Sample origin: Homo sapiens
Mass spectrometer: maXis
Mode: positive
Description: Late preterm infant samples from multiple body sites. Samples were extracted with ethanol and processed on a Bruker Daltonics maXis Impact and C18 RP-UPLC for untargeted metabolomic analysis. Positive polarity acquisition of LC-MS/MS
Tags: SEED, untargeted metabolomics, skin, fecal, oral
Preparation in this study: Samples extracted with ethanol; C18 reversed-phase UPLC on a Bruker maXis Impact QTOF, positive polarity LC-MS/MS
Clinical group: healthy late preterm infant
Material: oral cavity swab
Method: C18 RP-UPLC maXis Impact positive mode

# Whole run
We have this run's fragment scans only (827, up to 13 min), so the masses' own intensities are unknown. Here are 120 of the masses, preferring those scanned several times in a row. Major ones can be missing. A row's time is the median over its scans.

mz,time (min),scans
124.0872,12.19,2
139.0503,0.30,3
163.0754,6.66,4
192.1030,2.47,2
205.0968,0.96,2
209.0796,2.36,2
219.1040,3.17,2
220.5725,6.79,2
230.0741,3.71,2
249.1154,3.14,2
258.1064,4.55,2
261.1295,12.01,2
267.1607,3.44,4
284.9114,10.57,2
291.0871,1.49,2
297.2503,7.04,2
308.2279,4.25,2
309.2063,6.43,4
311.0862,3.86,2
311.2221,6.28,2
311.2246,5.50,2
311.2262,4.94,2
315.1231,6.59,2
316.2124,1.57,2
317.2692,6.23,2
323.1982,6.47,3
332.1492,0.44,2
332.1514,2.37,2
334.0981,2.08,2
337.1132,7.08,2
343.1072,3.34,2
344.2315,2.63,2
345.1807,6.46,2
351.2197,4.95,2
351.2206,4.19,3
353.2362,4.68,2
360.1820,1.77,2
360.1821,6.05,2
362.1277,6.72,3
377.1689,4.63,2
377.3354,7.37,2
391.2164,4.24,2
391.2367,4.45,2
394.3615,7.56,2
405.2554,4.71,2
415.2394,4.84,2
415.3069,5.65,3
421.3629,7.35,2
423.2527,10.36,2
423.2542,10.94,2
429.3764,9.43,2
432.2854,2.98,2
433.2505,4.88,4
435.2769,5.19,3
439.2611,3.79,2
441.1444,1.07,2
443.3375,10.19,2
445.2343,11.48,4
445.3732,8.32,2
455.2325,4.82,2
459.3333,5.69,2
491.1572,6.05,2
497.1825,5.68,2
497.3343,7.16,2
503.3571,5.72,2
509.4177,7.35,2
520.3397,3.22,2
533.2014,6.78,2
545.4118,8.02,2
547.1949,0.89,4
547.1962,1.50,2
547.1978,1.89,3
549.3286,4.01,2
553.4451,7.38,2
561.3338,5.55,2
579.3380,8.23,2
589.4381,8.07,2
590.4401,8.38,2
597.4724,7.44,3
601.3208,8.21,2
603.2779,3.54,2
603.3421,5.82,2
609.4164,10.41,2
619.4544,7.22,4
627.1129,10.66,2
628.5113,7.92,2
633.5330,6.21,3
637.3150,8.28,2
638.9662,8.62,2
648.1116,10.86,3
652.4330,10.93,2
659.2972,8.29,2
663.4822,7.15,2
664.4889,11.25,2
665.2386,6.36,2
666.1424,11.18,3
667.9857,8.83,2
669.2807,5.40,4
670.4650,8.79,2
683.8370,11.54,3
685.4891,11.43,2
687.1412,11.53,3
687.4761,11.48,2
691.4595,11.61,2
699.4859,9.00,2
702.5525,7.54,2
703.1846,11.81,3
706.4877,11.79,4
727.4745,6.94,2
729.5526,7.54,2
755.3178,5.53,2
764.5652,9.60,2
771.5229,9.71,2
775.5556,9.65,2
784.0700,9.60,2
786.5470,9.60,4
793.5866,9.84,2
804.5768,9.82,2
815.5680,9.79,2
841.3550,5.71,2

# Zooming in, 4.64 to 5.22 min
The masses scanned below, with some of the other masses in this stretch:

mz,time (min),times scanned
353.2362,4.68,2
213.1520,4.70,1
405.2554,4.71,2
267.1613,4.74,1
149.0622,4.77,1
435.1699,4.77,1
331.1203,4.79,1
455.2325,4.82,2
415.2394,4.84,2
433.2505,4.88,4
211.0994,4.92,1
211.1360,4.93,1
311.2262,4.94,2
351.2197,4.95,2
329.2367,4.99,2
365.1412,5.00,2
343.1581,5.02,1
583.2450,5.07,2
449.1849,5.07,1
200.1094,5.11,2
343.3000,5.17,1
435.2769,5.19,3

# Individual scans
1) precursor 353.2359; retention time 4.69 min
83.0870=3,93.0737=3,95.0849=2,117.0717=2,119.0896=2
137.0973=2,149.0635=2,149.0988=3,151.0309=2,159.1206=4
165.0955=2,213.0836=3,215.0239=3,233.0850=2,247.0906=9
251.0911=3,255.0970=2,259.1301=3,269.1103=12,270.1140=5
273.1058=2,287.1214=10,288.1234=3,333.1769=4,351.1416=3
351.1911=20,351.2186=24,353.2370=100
Best ion formula, uncertain: C20H33O5+. A better scan would help confirm this.

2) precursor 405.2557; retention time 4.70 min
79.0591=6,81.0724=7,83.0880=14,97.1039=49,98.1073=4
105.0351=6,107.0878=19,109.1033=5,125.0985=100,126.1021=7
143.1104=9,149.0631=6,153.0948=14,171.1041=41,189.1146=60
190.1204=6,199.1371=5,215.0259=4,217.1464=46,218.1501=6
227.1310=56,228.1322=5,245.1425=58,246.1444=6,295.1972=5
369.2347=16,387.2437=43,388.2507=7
Losses from the precursor: H2O to 387.2437, 2 H2O to 369.2347.

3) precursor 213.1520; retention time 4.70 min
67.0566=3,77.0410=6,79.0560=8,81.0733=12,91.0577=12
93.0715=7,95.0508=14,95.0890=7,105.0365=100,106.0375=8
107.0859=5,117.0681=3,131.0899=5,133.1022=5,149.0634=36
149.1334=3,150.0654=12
Small ions: 93.0715 C7H9+, 79.0560 C6H7+.

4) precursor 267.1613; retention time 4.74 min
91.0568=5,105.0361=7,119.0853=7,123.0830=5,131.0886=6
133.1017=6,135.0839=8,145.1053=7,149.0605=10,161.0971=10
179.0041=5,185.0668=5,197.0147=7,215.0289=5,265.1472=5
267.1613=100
Fragment formulas: 161.0971 C11H13O+, 149.0605 C9H9O2+, 133.1017 C10H13+, 119.0853 C9H11+. Best ion formula, uncertain: C15H23O4+.

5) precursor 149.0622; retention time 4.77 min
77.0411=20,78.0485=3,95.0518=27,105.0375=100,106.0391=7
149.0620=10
Tentative formulas, best first: C6H13O2S+, score 0.24.

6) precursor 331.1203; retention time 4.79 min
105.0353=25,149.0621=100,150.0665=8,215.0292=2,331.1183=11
Best ion formula, uncertain: C18H19O6+. A better scan would help confirm this. Much of the strong signal is not assigned to this ion.

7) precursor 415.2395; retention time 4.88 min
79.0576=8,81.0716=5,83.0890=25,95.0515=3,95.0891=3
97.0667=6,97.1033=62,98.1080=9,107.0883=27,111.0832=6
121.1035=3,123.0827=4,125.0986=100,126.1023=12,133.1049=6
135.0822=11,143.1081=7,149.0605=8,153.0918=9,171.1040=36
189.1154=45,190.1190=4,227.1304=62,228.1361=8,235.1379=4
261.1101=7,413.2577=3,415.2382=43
Small ions: 97.1033 C7H13+, 97.0667 C6H9O+.

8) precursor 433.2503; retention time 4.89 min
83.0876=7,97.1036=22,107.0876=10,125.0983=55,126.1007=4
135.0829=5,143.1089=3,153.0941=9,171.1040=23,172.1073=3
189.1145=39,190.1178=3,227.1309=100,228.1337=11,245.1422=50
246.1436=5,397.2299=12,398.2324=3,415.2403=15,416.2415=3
Losses from the precursor: H2O to 415.2403, 2 H2O to 397.2299. Small ions: 107.0876 C8H11+.

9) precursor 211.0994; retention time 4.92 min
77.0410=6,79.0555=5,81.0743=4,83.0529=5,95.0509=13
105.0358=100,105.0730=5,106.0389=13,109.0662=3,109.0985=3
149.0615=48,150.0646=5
Composition C11H15O4+; not identified further. A better scan would help confirm this. Much of the strong signal is not assigned to this ion.

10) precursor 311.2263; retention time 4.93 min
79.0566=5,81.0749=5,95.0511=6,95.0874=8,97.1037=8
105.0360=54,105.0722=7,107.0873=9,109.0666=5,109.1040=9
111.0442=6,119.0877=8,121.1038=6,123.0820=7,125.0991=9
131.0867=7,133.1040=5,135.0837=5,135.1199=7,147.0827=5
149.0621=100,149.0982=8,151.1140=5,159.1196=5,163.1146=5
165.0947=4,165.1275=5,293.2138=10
Losses from the precursor: H2O to 293.2138. Small ions: 107.0873 C8H11+, 95.0874 C7H11+, 95.0511 C6H7O+.

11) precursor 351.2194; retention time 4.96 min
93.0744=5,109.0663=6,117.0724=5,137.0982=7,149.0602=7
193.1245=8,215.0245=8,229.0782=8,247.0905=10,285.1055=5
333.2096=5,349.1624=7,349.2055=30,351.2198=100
Losses from the precursor: H2O to 333.2096. Composition C20H31O5+; not identified further. A better scan would help confirm this.

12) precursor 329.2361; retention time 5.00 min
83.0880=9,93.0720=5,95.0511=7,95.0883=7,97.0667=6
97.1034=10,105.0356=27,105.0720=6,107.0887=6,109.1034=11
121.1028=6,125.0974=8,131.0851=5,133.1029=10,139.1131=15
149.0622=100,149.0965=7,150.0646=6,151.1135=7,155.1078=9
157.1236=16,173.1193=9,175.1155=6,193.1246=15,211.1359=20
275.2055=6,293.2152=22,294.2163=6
Losses from the precursor: 2 H2O to 293.2152. Fragments: 293.2152 C18H29O3+, 105.0356 C7H5O+. Composition C18H33O5+; not identified further. Much of the strong signal is not assigned to this ion.

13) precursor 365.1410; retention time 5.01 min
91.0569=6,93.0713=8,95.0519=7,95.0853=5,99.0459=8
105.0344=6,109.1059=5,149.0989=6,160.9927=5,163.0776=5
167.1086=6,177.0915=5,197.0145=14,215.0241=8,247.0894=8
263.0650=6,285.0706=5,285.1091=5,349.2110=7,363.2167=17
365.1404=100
Best ion formula, uncertain: C20H22NaO5+. Another ion of the same compound would help confirm this.

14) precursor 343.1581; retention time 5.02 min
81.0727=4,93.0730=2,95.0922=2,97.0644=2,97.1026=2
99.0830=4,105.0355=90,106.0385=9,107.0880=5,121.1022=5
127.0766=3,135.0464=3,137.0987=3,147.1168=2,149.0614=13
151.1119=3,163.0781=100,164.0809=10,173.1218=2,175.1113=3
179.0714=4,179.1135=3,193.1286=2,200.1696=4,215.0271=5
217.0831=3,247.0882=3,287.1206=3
Composition C20H23O5+; not identified further. A better scan would help confirm this. Much of the strong signal is not assigned to this ion.

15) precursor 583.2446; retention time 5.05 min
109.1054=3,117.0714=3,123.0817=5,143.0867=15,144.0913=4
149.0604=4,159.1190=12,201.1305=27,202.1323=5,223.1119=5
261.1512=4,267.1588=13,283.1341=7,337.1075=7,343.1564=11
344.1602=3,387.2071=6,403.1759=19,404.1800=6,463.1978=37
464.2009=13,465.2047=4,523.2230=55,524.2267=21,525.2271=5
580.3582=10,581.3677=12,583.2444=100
Losses from the precursor: C2H4O2 to 523.2230. Best ion formula, uncertain: C28H39O13+. A better scan would help confirm this.

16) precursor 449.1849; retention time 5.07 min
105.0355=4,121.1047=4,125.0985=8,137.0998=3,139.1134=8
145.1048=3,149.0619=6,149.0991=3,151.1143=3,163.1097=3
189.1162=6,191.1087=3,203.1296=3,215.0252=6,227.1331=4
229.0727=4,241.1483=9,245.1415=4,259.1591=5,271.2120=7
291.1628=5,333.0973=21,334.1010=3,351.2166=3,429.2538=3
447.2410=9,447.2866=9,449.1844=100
Unknown.

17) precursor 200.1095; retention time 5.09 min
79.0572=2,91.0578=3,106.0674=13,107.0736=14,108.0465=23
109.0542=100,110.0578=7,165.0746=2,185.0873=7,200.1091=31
Ion C13H14NO+, likely [M+H]+ of C13H13NO; structure open. Class: Benzene and substituted derivatives. A better scan would help confirm this.

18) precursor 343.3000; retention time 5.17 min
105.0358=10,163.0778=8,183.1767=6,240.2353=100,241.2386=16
Assigned ions: 240.2353 C15H30NO+, 183.1767 C12H23O+. Composition C19H39N2O3+; not identified further. Class: Carboxylic acids and derivatives.

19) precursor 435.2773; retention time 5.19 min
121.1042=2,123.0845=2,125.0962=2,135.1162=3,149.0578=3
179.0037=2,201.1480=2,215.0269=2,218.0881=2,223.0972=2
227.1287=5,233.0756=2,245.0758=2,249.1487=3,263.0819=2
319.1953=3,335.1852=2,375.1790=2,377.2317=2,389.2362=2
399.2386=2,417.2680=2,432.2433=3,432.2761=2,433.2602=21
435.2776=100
Best ion formula, uncertain: C25H39O6+. Another ion of the same compound would help confirm this.

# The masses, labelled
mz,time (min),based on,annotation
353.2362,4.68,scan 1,tentatively C20H33O5+
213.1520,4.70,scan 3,no label
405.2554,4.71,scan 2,no label
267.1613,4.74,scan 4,tentatively C15H23O4+
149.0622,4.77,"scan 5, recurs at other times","no label (perhaps background, or a peak's tail)"
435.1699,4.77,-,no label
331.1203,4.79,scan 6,tentatively C18H19O6+ (the spectrum may be mixed)
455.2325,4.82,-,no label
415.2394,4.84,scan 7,no label
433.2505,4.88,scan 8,no label
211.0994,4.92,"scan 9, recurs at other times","probably C11H15O4+ (the spectrum may be mixed) (perhaps background, or a peak's tail)"
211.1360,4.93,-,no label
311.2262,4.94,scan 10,no label
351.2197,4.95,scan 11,probably C20H31O5+
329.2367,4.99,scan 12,probably C18H33O5+ (the spectrum may be mixed)
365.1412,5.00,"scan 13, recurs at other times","tentatively C20H22NaO5+ (perhaps background, or a peak's tail)"
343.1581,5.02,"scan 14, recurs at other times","probably C20H23O5+ (the spectrum may be mixed) (perhaps background, or a peak's tail)"
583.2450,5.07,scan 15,tentatively C28H39O13+
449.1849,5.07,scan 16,no label
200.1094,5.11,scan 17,probably C13H13NO [M+H]+
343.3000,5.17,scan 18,C19H39N2O3+
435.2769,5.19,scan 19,tentatively C25H39O6+